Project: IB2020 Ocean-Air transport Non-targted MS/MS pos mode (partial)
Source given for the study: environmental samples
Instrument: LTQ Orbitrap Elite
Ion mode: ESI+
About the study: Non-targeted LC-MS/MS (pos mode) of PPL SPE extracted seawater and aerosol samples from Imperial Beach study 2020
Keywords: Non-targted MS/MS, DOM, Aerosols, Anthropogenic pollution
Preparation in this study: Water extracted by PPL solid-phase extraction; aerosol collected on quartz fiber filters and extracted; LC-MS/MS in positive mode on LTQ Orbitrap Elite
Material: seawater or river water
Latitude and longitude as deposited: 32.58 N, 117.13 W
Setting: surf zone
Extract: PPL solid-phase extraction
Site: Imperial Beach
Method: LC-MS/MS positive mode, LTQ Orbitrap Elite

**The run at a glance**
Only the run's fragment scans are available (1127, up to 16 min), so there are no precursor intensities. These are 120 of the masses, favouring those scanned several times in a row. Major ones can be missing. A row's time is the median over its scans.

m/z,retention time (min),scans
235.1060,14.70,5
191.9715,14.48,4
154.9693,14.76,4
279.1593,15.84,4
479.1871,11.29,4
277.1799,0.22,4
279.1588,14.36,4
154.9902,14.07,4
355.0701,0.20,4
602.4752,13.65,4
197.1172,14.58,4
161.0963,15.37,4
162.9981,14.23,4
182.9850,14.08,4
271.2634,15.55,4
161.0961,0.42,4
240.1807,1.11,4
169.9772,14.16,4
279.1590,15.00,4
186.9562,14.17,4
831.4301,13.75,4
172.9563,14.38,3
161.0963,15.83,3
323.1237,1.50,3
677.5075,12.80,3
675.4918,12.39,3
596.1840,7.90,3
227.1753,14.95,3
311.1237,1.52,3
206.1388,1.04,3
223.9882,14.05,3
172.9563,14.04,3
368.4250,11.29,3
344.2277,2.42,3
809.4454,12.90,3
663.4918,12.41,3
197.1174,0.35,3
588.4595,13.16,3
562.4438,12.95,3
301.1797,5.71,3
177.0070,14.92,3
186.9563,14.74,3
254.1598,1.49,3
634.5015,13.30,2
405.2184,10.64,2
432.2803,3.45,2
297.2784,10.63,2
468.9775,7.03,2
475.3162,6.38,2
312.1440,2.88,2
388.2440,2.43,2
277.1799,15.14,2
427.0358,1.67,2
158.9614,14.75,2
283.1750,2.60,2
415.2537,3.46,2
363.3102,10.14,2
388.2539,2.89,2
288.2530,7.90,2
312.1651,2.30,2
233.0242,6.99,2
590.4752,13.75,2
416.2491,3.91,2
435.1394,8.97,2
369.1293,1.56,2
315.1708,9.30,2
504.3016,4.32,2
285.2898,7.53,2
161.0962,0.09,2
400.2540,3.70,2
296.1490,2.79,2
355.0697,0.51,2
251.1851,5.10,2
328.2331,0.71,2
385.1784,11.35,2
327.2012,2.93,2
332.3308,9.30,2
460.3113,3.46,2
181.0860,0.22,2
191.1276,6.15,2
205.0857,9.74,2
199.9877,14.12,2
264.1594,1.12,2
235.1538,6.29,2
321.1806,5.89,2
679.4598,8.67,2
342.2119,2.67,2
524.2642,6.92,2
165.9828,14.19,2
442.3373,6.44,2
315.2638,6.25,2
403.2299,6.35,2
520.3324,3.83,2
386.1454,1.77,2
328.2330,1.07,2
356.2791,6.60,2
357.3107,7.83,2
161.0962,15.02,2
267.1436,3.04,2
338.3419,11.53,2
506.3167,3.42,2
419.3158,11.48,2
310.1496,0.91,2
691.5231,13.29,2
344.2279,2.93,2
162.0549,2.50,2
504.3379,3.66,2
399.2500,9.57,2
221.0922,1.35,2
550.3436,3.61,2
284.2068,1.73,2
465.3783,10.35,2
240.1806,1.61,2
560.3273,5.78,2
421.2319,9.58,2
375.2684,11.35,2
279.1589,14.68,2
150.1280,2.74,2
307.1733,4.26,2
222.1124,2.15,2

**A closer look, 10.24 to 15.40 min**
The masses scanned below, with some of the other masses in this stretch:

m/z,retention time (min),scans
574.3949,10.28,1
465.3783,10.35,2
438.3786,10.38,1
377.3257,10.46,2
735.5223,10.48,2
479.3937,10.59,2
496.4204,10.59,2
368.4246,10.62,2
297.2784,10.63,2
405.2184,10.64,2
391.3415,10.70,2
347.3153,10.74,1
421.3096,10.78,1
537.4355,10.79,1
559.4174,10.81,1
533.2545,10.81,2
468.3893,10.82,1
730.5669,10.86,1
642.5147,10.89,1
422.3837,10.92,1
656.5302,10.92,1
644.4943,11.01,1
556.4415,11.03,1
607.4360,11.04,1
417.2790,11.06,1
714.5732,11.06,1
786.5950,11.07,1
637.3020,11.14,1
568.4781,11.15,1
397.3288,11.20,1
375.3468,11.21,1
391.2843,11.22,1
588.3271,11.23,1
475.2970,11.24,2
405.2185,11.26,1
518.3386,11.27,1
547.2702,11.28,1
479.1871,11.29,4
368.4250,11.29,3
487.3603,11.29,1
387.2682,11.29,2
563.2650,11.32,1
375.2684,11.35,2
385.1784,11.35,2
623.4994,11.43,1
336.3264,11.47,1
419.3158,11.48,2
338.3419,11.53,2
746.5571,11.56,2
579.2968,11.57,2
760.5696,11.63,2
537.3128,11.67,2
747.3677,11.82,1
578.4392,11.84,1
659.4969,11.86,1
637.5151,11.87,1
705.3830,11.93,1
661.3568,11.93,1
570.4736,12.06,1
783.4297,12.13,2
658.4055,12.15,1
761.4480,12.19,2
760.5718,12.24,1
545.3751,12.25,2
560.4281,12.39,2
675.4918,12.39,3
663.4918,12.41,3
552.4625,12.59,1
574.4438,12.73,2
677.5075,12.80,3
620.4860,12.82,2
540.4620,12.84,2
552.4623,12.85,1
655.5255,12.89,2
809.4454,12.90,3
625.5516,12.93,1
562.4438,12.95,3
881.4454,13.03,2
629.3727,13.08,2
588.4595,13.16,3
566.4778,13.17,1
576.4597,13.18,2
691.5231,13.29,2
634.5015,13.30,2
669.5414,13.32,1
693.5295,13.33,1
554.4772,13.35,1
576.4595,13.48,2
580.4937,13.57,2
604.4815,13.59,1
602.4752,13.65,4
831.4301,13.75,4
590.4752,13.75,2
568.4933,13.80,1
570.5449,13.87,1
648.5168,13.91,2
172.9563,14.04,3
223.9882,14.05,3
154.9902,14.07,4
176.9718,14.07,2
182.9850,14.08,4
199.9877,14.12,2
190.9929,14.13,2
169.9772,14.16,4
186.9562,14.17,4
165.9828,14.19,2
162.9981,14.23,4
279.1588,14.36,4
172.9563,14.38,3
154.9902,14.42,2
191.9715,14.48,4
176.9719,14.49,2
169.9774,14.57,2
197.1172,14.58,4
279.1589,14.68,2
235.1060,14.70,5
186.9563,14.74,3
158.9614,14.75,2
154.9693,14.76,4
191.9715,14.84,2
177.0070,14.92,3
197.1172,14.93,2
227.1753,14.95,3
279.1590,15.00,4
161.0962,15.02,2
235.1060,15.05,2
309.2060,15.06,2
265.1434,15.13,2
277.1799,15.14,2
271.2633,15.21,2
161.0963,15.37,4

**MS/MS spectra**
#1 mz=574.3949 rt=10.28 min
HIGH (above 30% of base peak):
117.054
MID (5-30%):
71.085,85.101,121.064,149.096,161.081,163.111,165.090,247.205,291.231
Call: [M+NH4]+ of C30H52O9; a weak lead is CCCCCCCCCc1ccc(OCCOCCOCCOCCOCCOCCOCC(=O)OC)cc1 or something close to it. Confidence 0.53. Likely class: Phenol ethers.
Peaks:
  71.085: C5H11+
  85.101: C6H13+
  117.054: C5H9O3+
  121.064: C8H9O+
  149.096: C10H13O+
  161.081: C7H13O4+
  163.111: C11H15O+
  165.090: C10H13O2+
  247.205: C17H27O+
  291.231: C19H31O2+
Candidates for C30H52O9 [M+NH4]+, with the chance of each:
  CCCCCCCCCc1ccc(OCCOCCOCCOCCOCCOCCOCC(=O)OC)cc1 0.41
  CCCCCCCCCc1ccc(OCCOCCOCCOCCOCCOCCOCCC(=O)O)cc1 0.19
  not listed 0.40

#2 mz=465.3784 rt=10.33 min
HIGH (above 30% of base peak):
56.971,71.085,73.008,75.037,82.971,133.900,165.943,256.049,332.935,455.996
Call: Tentative composition C25H53O7+. This scan alone may not settle the call.

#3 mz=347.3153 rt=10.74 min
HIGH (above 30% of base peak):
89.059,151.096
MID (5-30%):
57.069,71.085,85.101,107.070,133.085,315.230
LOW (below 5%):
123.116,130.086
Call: Likely 2-[2-(2-tetradecoxyethoxy)ethoxy]ethanol, CCCCCCCCCCCCCCOCCOCCOCCO or a close isomer (C20H42O4, [M+H]+). Confidence 0.70. Likely class: Organooxygen compounds.
Peaks:
  57.069: C4H9+
  71.085: C5H11+
  85.101: C6H13+
  107.070: C4H11O3+
  123.116: C9H15+
  151.096: C6H15O4+

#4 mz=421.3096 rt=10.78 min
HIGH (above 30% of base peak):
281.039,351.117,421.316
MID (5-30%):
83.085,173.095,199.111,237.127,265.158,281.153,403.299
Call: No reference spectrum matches. No confident formula. Neutral losses: H2O to 403.299. Fragments with one fitting formula: 173.095 C12H13O+, 83.085 C6H11+.

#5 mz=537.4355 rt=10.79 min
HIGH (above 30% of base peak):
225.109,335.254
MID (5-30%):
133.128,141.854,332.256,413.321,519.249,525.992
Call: Tentative composition C29H61O8+. This scan alone may not settle the call.

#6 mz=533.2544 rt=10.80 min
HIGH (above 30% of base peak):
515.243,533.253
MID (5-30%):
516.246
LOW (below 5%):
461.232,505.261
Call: Tentative composition C33H33N4O3+. Confidence 0.60.
Peaks:
  515.243: C33H31N4O2+ loss of H2O
  533.253: C33H33N4O3+ (precursor)

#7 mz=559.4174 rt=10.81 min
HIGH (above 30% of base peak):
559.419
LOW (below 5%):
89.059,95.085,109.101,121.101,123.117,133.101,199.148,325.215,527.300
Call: Likely formula C29H60O8 ([M+Na]+, ion C29H60NaO8+). This ion alone may not settle the call. Confidence 0.85.
Peaks:
  95.085: C7H11+
  109.101: C8H13+
  121.101: C9H13+
  123.117: C9H15+
  133.101: C10H13+
  199.148: C15H19+
  559.419: C29H60NaO8+ (precursor)

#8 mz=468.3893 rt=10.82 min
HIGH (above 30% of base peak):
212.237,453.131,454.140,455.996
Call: Tentative composition C24H54NO7+. This scan alone may not settle the call.

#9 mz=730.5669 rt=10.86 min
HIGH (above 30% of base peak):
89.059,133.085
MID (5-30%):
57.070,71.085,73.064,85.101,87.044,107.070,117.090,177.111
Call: [M+NH4]+ of C37H76O12; a weak lead is CCCCCCCCCCCCCCCOCCOCCOCCOCCOCCOCCOCCOCCOCCOCCOCCO or something close to it. Confidence 0.52. Likely class: Organooxygen compounds.
Peaks:
  57.070: C4H9+
  71.085: C5H11+
  73.064: C4H9O+
  85.101: C6H13+
  87.044: C4H7O2+
  89.059: C4H9O2+
  107.070: C4H11O3+
  117.090: C6H13O2+
  133.085: C6H13O3+
  177.111: C8H17O4+

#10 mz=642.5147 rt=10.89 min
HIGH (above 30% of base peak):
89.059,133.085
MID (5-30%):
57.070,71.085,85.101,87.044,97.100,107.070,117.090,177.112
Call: [M+NH4]+ of C33H68O10; a weak lead is CCCCCCCCCCCCCCCOCCOCCOCCOCCOCCOCCOCCOCCOCCO or something close to it. Confidence 0.56. Likely class: Organooxygen compounds.
Peaks:
  57.070: C4H9+
  71.085: C5H11+
  85.101: C6H13+
  87.044: C4H7O2+
  89.059: C4H9O2+
  97.100: C7H13+
  107.070: C4H11O3+
  117.090: C6H13O2+
  133.085: C6H13O3+
  177.112: C8H17O4+

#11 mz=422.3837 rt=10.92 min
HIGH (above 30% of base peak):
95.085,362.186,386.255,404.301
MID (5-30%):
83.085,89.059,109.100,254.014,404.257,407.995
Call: The ion is C23H52NO5+. This scan alone may not settle the call.

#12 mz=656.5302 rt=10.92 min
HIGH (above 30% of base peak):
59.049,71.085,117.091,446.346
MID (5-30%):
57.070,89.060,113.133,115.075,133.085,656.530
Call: Likely formula C34H70O10 ([M+NH4]+, ion C34H74NO10+). Confidence 0.78. Likely class: Organooxygen compounds.
Peaks:
  57.070: C4H9+
  59.049: C3H7O+
  71.085: C5H11+
  113.133: C8H17+
  115.075: C6H11O2+
  117.091: C6H13O2+
  656.530: C34H74NO10+ (precursor)

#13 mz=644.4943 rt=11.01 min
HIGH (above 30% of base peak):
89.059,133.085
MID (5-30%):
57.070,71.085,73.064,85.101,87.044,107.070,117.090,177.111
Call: [M+NH4]+ of C32H66O11; a weak lead is CCCCCCCCCCCCOCCOCCOCCOCCOCCOCCOCCOCCOCCOCCO or something close to it. Confidence 0.53. Likely class: Organooxygen compounds.
Peaks:
  57.070: C4H9+
  71.085: C5H11+
  73.064: C4H9O+
  85.101: C6H13+
  87.044: C4H7O2+
  89.059: C4H9O2+
  107.070: C4H11O3+
  117.090: C6H13O2+
  133.085: C6H13O3+
  177.111: C8H17O4+

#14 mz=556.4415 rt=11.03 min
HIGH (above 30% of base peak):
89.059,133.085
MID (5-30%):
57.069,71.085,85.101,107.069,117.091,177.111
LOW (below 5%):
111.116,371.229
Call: [M+NH4]+ of C28H58O9; a weak lead is Octaethylene glycol monododecyl ether, CCCCCCCCCCCCOCCOCCOCCOCCOCCOCCOCCOCCO or something close to it. Confidence 0.56. Likely class: Organooxygen compounds.
Peaks:
  57.069: C4H9+
  71.085: C5H11+
  85.101: C6H13+
  89.059: C4H9O2+
  107.069: C4H11O3+
  117.091: C6H13O2+
  133.085: C6H13O3+
  177.111: C8H17O4+

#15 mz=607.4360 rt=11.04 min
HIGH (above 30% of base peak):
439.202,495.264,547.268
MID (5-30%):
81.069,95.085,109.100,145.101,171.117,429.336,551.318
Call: Tentative composition C39H59O5+. This scan alone may not settle the call.

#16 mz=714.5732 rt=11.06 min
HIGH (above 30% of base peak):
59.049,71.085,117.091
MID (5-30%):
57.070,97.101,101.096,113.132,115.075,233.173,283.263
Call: Likely formula C37H76O11 ([M+NH4]+, ion C37H80NO11+). Confidence 0.74. Likely class: Organooxygen compounds.
Peaks:
  57.070: C4H9+
  59.049: C3H7O+
  71.085: C5H11+
  97.101: C7H13+
  101.096: C6H13O+
  113.132: C8H17+
  115.075: C6H11O2+
  117.091: C6H13O2+
  233.173: C12H25O4+
  283.263: C18H35O2+

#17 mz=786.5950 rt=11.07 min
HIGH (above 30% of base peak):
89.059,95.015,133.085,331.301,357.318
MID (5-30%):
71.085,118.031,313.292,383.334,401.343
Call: Tentative composition C40H84NO13+. This scan alone may not settle the call.

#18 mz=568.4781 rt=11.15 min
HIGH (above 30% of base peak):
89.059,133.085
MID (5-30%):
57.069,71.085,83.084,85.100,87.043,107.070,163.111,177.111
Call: [M+NH4]+ of C30H62O8; a weak lead is CCCCCCCCCCCCCCCCOCCOCCOCCOCCOCCOCCOCCO or something close to it. Confidence 0.62. Likely class: Organooxygen compounds.
Peaks:
  57.069: C4H9+
  71.085: C5H11+
  83.084: C6H11+
  85.100: C6H13+
  87.043: C4H7O2+
  107.070: C4H11O3+
  163.111: C11H15O+

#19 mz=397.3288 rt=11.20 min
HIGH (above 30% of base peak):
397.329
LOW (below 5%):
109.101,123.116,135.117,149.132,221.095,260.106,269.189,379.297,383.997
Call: The ion is C22H46NaO4+. This ion alone may not settle the call.

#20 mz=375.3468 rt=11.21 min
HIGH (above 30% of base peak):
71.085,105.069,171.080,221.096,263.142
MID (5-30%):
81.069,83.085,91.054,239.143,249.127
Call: Tentative composition C22H47O4+.

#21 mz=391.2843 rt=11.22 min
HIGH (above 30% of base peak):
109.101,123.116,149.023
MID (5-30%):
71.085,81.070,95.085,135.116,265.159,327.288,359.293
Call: Tentative composition C24H39O4+. Confidence 0.87.
Peaks:
  71.085: C5H11+
  81.070: C6H9+
  95.085: C7H11+
  109.101: C8H13+
  123.116: C9H15+
  135.116: C10H15+
  149.023: C8H5O3+

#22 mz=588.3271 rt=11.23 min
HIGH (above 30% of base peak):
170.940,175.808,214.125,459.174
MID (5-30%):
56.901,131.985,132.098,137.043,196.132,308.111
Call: Tentative composition C31H46N3O8+.

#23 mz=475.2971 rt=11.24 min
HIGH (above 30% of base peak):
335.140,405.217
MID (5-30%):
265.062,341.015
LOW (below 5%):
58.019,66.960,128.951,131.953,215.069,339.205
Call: Tentative composition C28H44O4P+. Confidence 0.85. Likely class: Organic phosphoric acids and derivatives.
Peaks:
  265.062: C13H14O4P+
  335.140: C18H24O4P+
  405.217: C23H34O4P+ loss of C5H10

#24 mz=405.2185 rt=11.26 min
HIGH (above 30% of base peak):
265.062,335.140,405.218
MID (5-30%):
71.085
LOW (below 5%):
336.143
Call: Likely formula C23H33O4P ([M+H]+, ion C23H34O4P+). Confidence 0.87. Likely class: Organic phosphoric acids and derivatives.
Peaks:
  71.085: C5H11+
  265.062: C13H14O4P+
  335.140: C18H24O4P+ loss of C5H10
  405.218: C23H34O4P+ (precursor)
Candidates for C23H33O4P [M+H]+, with the chance of each:
  CCC(C)(C)c1ccc(OP(=O)(OC)Oc2ccc(C(C)(C)CC)cc2)cc1 (in silico) 0.17
  not listed 0.83

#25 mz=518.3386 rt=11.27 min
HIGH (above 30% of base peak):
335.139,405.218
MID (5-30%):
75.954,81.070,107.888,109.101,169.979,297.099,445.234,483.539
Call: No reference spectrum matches. Tentative formulas, best first: C30H49NO4P+ 0.15. Fragments with one fitting formula: 109.101 C8H13+, 81.070 C6H9+.

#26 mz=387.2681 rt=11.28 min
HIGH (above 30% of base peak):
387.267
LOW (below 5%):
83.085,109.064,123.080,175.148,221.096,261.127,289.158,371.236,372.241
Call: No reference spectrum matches. No confident formula. Fragments with one fitting formula: 123.080 C8H11O+, 109.064 C7H9O+, 83.085 C6H11+.

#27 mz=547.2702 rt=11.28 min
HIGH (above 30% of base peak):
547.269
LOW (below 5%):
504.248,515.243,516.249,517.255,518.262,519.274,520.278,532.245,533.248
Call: Tentative composition C34H35N4O3+.

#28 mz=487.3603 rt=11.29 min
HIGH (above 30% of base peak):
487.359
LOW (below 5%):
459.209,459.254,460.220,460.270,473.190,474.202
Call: Tentative composition C25H52NaO7+. This ion alone may not settle the call.

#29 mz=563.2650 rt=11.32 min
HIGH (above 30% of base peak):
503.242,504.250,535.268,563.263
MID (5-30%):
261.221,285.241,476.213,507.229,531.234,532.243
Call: Tentative composition C34H35N4O4+. Confidence 0.80. Likely class: Tetrapyrroles and derivatives. This scan alone may not settle the call.
Peaks:
  503.242: C32H31N4O2+ loss of C2H4O2
  504.250: C32H32N4O2+•
  535.268: C33H35N4O3+ loss of CO
  563.263: C34H35N4O4+ (precursor)
Candidates for C34H34N4O4 [M+H]+, with the chance of each:
  C=CC1=C(C)c2cc3[nH]c(cc4nc(cc5[nH]c(cc1n2)c(C)c5CCC(=O)O)C(CCOC=O)=C4C)c(C)c3C=C 0.15
  not listed 0.85

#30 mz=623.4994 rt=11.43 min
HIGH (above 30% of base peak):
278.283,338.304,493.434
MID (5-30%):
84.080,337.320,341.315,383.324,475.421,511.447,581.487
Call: Tentative composition C36H67N2O6+. Confidence 0.51.
Peaks:
  84.080: C5H10N+
  278.283: C19H36N+
  337.320: C21H41N2O+
  338.304: C21H40NO2+
  341.315: C20H41N2O2+
  493.434: C30H57N2O3+
  581.487: C34H65N2O5+ loss of C2H2O

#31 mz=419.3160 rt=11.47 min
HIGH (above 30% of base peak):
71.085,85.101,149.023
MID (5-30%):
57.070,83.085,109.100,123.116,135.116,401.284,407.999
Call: [M+H]+ of C26H42O4; a weak lead is Diisononyl phthalate, CC(C)CCCCCCOC(=O)c1ccccc1C(=O)OCCCCCCC(C)C or something close to it. Confidence 0.58. Likely class: Benzene and substituted derivatives.
Peaks:
  57.070: C4H9+
  71.085: C5H11+
  83.085: C6H11+
  85.101: C6H13+
  109.100: C8H13+
  123.116: C9H15+
  135.116: C10H15+
  149.023: C8H5O3+

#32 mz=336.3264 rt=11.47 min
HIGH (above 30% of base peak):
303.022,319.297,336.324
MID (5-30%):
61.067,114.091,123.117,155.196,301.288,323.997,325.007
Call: The ion is C22H42NO+. This scan alone may not settle the call.

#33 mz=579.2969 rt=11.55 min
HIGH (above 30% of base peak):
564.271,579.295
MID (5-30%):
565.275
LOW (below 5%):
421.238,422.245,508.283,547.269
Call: Likely formula C35H38N4O4 ([M+H]+, ion C35H39N4O4+). Confidence 0.73.
Peaks:
  564.271: C34H36N4O4+•
  579.295: C35H39N4O4+ (precursor)
Candidates for C35H38N4O4 [M+H]+, with the chance of each:
  CCC1=C(C)C2=NC1=CC1=C(C)C3=C(O)CC(=C4NC(=C(C)C5=NC(=C2)C(C(C)=O)=C5C)C(C)C4CCC(=O)OC)C3=N1 0.14
  CCC(O)=C1C2=NC(=C1C)C=C1NC(=C3CC(=O)C4=C(C)C(=CC5=NC(=C2)C(C)=C5CC)N=C34)C(CCC(=O)OC)C1C 0.09
  not listed 0.77

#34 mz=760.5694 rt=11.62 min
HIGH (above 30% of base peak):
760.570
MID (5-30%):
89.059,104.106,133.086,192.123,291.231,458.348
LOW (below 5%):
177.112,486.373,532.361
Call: Tentative composition C45H78NO8+. This scan alone may not settle the call. Confidence 0.70.
Peaks:
  104.106: C5H14NO+
  192.123: C8H18NO4+
  291.231: C19H31O2+
  532.361: C31H50NO6+
  760.570: C45H78NO8+ (precursor)

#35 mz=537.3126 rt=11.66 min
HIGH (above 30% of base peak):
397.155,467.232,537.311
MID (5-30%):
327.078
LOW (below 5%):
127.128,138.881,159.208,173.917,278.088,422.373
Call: Likely formula C33H45O4P ([M+H]+, ion C33H46O4P+). This scan alone may not settle the call. Confidence 0.76.
Peaks:
  397.155: C23H26O4P+
  467.232: C28H36O4P+ loss of C5H10
  537.311: C33H46O4P+ (precursor)
Candidates for C33H45O4P [M+H]+, with the chance of each:
  tris[4-(2-methylbutan-2-yl)phenyl] phosphate, CCC(C)(C)c1ccc(OP(=O)(Oc2ccc(C(C)(C)CC)cc2)Oc2ccc(C(C)(C)CC)cc2)cc1 0.30
  tris[2-(2-methylbutan-2-yl)phenyl] phosphate, CCC(C)(C)c1ccccc1OP(=O)(Oc1ccccc1C(C)(C)CC)Oc1ccccc1C(C)(C)CC 0.07
  not listed 0.63

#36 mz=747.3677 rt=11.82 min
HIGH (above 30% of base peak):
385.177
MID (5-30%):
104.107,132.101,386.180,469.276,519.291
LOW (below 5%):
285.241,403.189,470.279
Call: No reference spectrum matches. No confident formula. Fragments with one fitting formula: 132.101 C6H14NO2+, 104.107 C5H14NO+. Often a marker: 104.107 (choline); isomers are possible.

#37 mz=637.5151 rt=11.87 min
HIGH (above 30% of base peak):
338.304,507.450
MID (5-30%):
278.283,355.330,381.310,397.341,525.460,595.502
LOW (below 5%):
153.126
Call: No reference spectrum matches. Tentative formulas, best first: C37H69N2O6+ 0.65. Assuming C37H69N2O6+: fragment formulas: 595.502 C35H67N2O5+, 525.460 C31H61N2O4+, 507.450 C31H59N2O3+, 397.341 C23H45N2O3+, 381.310 C22H41N2O3+, 355.330 C21H43N2O2+, 338.304 C21H40NO2+, 278.283 C19H36N+. Neutral losses: C2H2O to 595.502.

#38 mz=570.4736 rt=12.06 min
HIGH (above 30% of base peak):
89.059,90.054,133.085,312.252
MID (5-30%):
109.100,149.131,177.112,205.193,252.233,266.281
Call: Tentative composition C33H64NO6+. Confidence 0.51.
Peaks:
  109.100: C8H13+
  149.131: C11H17+
  205.193: C15H25+
  312.252: C18H34NO3+

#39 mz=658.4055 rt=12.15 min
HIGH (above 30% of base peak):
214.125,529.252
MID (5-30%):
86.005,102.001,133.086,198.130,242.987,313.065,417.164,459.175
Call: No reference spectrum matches. No confident formula. Fragments with one fitting formula: 133.086 C6H13O3+.

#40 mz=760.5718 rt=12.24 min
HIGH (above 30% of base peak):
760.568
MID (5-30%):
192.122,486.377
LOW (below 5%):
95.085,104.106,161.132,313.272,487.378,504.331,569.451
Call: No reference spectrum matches. No confident formula. Fragments with one fitting formula: 161.132 C12H17+, 104.106 C5H14NO+, 95.085 C7H11+. Often a marker: 104.106 (choline); isomers are possible.

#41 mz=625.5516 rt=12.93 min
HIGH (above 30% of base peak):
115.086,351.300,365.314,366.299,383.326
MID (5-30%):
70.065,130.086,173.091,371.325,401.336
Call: Likely formula C37H72N2O5 ([M+H]+, ion C37H73N2O5+). Confidence 0.99. Likely class: Carboxylic acids and derivatives.
Peaks:
  70.065: C4H8N+
  115.086: C5H11N2O+
  130.086: C6H12NO2+
  173.091: C7H13N2O3+
  351.300: C21H39N2O2+
  365.314: C22H41N2O2+
  366.299: C22H40NO3+
  371.325: C21H43N2O3+
  383.326: C22H43N2O3+
  401.336: C22H45N2O4+
Candidates for C37H72N2O5 [M+H]+, with the chance of each:
  Ornithine-containing lipid, CC(C)CCCCCCCCCCCC(=O)OC(CCCCCCCCCCCC(C)C)CC(=O)NC(CCCN)C(=O)O 0.07
  CCCCCCCCCCCCCCCC(=O)OC(CCCCCCCC)CCCCCCC(=O)NC(CCCN)C(=O)O 0.04
  not listed 0.89

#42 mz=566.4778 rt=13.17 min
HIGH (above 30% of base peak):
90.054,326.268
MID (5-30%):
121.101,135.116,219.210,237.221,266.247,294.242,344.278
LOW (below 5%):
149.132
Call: The ion is C34H64NO5+. Confidence 0.99. Likely class: Carboxylic acids and derivatives.
Peaks:
  90.054: C3H8NO2+
  121.101: C9H13+
  135.116: C10H15+
  149.132: C11H17+
  219.210: C16H27+
  237.221: C16H29O+
  266.247: C17H32NO+
  294.242: C18H32NO2+
  326.268: C19H36NO3+
  344.278: C19H38NO4+

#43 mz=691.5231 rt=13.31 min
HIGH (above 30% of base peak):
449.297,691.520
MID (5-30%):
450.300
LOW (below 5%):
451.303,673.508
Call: Likely formula C38H72N2O7 ([M+Na]+, ion C38H72N2NaO7+). Confidence 0.92.
Peaks:
  449.297: C23H42N2NaO5+
  673.508: C38H70N2NaO6+ loss of H2O
  691.520: C38H72N2NaO7+ (precursor)
Candidates for C38H72N2O7 [M+Na]+, with the chance of each:
  CC(C)CCCCCCCCCCCC(=O)OC(CCCCCCCCCCCC(C)C)CC(=O)NCCC(=O)NC(CO)C(=O)O 0.10
  COC(=O)C(CO)NC(=O)CNC(=O)CC(CCCCCCCCCCCC(C)C)OC(=O)CCCCCCCCCCCC(C)C (in silico) 0.10
  CC(C)CCCCCCCCCCCC(=O)OC(CCCCCCCCCCCC(C)C)CC(=O)NCC(=O)NC(C(=O)O)C(C)O 0.04
  CC(C)CCCCCCCCCCCCC(CC(=O)NCC(=O)NC(CO)C(=O)O)OC(=O)CCCCCCCCCCCC(C)C (in silico) 0.03
  not listed 0.73

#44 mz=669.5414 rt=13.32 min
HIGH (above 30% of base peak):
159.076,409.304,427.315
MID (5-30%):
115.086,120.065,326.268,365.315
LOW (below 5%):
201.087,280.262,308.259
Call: Comes out with scan 43, and the two masses fit one molecule, C38H72N2O7, as [M+Na]+ there and [M+H]+ here. The ion is then C38H73N2O7+.
Peaks:
  115.086: C5H11N2O+
  120.065: C4H10NO3+
  159.076: C6H11N2O3+
  201.087: C8H13N2O4+
  280.262: C18H34NO+
  326.268: C19H36NO3+
  365.315: C22H41N2O2+
  409.304: C23H41N2O4+
  427.315: C23H43N2O5+

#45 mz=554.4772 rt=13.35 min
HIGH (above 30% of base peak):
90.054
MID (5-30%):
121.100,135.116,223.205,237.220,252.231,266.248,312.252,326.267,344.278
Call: Likely formula C33H63NO5 ([M+H]+, ion C33H64NO5+). Confidence 0.98. Likely class: Carboxylic acids and derivatives.
Peaks:
  90.054: C3H8NO2+
  121.100: C9H13+
  135.116: C10H15+
  223.205: C15H27O+
  237.220: C16H29O+
  252.231: C16H30NO+
  312.252: C18H34NO3+
  326.267: C19H36NO3+
  344.278: C19H38NO4+

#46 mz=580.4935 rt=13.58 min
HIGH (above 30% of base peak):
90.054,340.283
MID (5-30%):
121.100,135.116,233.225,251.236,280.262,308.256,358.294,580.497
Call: The ion is C35H66NO5+. Confidence 1.00. Likely class: Carboxylic acids and derivatives.
Peaks:
  90.054: C3H8NO2+
  121.100: C9H13+
  135.116: C10H15+
  233.225: C17H29+
  251.236: C17H31O+
  280.262: C18H34NO+
  308.256: C19H34NO2+
  340.283: C20H38NO3+
  358.294: C20H40NO4+
  580.497: C35H66NO5+ (precursor)

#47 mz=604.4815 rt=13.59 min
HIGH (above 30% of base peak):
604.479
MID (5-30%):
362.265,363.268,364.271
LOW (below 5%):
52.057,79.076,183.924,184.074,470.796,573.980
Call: Tentative composition C35H65NNaO5+. What was isolated is the M+2 isotope of that ion.

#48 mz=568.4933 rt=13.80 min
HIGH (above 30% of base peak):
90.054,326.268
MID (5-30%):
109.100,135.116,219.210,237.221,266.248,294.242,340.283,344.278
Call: The ion is C34H66NO5+. Confidence 1.00. Likely class: Carboxylic acids and derivatives.
Peaks:
  90.054: C3H8NO2+
  109.100: C8H13+
  135.116: C10H15+
  219.210: C16H27+
  237.221: C16H29O+
  294.242: C18H32NO2+
  326.268: C19H36NO3+
  340.283: C20H38NO3+
  344.278: C19H38NO4+

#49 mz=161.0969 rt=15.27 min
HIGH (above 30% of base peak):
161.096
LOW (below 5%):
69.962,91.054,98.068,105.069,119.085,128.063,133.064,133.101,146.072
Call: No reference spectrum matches. No confident formula. Neutral losses: CO to 133.101, C2H4 to 133.064. Fragments with one fitting formula: 133.101 C10H13+, 119.085 C9H11+, 105.069 C8H9+, 91.054 C7H7+. Often a marker: 91.054 (benzyl or tropylium); isomers are possible.

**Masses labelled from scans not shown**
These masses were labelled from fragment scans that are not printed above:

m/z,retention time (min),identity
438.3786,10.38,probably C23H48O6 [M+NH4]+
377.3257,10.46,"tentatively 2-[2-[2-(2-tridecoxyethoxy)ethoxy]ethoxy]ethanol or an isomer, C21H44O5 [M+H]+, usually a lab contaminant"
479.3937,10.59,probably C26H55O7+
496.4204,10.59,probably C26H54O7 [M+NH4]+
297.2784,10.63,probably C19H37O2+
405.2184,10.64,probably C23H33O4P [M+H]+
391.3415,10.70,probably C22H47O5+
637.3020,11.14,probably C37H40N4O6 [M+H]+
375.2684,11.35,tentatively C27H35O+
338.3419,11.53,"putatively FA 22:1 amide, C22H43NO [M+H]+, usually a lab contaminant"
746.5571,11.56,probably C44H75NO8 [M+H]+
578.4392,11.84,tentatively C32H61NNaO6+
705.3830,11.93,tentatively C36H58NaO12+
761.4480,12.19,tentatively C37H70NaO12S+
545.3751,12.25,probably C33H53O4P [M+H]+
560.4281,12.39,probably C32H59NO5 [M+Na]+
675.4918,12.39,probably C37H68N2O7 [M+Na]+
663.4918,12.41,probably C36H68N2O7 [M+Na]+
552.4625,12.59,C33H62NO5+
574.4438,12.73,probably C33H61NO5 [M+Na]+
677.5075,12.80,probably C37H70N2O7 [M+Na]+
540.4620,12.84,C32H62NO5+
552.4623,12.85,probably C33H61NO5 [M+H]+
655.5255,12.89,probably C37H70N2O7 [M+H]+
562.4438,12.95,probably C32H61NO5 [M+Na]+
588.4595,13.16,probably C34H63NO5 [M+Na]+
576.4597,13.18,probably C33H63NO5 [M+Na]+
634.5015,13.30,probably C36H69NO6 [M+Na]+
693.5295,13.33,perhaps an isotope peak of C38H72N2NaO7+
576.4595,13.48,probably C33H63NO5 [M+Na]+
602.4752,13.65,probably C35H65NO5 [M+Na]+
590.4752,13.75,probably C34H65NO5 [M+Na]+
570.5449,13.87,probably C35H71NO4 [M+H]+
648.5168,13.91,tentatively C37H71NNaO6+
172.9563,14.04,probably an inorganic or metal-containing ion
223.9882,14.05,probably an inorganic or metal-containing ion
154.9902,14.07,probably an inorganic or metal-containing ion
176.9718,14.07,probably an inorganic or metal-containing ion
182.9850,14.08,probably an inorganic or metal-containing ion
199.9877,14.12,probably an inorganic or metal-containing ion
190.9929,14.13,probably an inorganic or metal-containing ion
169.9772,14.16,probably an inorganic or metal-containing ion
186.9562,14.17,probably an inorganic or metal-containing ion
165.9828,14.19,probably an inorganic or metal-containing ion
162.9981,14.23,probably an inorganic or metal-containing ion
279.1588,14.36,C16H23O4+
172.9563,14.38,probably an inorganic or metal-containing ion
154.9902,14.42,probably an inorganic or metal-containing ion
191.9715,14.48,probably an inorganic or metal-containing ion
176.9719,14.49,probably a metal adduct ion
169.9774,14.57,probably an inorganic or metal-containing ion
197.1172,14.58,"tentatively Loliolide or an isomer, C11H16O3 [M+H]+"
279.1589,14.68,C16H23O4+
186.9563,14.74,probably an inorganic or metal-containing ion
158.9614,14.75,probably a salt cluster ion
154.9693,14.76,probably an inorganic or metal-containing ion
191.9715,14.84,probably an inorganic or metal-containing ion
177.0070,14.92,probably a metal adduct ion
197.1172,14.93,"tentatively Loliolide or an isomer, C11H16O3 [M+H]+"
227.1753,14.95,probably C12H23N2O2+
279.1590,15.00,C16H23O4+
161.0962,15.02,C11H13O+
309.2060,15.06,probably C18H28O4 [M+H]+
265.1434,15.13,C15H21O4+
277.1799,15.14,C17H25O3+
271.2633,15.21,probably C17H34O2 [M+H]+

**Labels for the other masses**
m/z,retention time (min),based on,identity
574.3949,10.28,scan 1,"tentatively CCCCCCCCCc1ccc(OCCOCCOCCOCCOCCOCCOCC(=O)OC)cc1 or an isomer, C30H52O9 [M+NH4]+, usually a lab contaminant"
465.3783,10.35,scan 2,tentatively C25H53O7+
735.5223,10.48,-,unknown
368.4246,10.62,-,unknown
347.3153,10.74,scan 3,"likely 2-[2-(2-tetradecoxyethoxy)ethoxy]ethanol or an isomer, C20H42O4 [M+H]+, usually a lab contaminant"
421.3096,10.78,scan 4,unknown
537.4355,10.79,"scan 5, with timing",probably [M+H]+ of the molecule that gives 559.4174 (C29H60O8)
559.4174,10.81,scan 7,probably C29H60O8 [M+Na]+
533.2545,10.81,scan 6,tentatively C33H33N4O3+
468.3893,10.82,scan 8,tentatively C24H54NO7+
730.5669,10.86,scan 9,"tentatively CCCCCCCCCCCCCCCOCCOCCOCCOCCOCCOCCOCCOCCOCCOCCOCCO or an isomer, C37H76O12 [M+NH4]+, usually a lab contaminant"
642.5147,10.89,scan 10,"tentatively CCCCCCCCCCCCCCCOCCOCCOCCOCCOCCOCCOCCOCCOCCO or an isomer, C33H68O10 [M+NH4]+, usually a lab contaminant"
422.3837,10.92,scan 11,probably C23H52NO5+
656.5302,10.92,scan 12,probably C34H70O10 [M+NH4]+
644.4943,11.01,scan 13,"tentatively CCCCCCCCCCCCOCCOCCOCCOCCOCCOCCOCCOCCOCCOCCO or an isomer, C32H66O11 [M+NH4]+, usually a lab contaminant"
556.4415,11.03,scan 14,"tentatively Octaethylene glycol monododecyl ether or an isomer, C28H58O9 [M+NH4]+, usually a lab contaminant"
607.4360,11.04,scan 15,tentatively C39H59O5+
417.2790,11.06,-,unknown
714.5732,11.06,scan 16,probably C37H76O11 [M+NH4]+
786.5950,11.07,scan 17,tentatively C40H84NO13+
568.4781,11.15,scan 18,"tentatively CCCCCCCCCCCCCCCCOCCOCCOCCOCCOCCOCCOCCO or an isomer, C30H62O8 [M+NH4]+, usually a lab contaminant"
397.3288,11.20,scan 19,probably C22H46NaO4+
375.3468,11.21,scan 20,tentatively C22H47O4+
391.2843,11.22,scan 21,tentatively C24H39O4+
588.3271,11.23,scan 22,tentatively C31H46N3O8+
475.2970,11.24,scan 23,tentatively C28H44O4P+
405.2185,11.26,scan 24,probably C23H33O4P [M+H]+
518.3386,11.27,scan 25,unknown
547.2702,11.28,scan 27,tentatively C34H35N4O3+
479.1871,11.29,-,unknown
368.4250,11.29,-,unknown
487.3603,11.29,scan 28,tentatively C25H52NaO7+
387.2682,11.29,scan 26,unknown
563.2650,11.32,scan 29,tentatively C34H35N4O4+
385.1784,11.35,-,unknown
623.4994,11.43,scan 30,tentatively C36H67N2O6+
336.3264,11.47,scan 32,probably C22H42NO+
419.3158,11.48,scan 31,"tentatively Diisononyl phthalate or an isomer, C26H42O4 [M+H]+, usually a lab contaminant"
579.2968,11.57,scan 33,probably C35H38N4O4 [M+H]+
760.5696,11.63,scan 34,tentatively C45H78NO8+
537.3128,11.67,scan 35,probably C33H45O4P [M+H]+
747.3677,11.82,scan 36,unknown
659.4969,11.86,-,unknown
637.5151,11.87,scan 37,unknown
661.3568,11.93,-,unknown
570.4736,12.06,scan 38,tentatively C33H64NO6+
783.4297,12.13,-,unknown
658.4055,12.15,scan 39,unknown
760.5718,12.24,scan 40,unknown
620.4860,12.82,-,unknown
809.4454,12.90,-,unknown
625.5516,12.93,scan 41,probably C37H72N2O5 [M+H]+
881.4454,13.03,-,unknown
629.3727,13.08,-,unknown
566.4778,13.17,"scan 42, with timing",probably [M+H]+ of the molecule that gives 588.4595 (C34H63NO5)
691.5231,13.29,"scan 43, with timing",probably [M+Na]+ of the molecule that gives 669.5414 (C38H72N2O7)
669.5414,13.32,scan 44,probably C38H72N2O7 [M+H]+
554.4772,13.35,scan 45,probably C33H63NO5 [M+H]+
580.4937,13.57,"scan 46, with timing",probably [M+H]+ of the molecule that gives 602.4752 (C35H65NO5)
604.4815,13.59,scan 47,perhaps an isotope peak of C35H65NNaO5+
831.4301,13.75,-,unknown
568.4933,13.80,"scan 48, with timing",probably [M+H]+ of the molecule that gives 590.4752 (C34H65NO5)
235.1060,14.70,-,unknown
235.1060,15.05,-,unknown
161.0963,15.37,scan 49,unknown

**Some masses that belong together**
- At 10.81 min, 2 masses probably come from one molecule, C29H60O8: 559.4174 [M+Na]+ and 537.4355 [M+H]+.
- At 13.16 min, 2 masses probably come from one molecule, C34H63NO5: 588.4595 [M+Na]+ and 566.4778 [M+H]+.
- At 13.32 min, 2 masses probably come from one molecule, C38H72N2O7: 669.5414 [M+H]+ and 691.5231 [M+Na]+.
- At 13.65 min, 2 masses probably come from one molecule, C35H65NO5: 602.4752 [M+Na]+ and 580.4937 [M+H]+.
- At 13.75 min, 2 masses probably come from one molecule, C34H65NO5: 590.4752 [M+Na]+ and 568.4933 [M+H]+.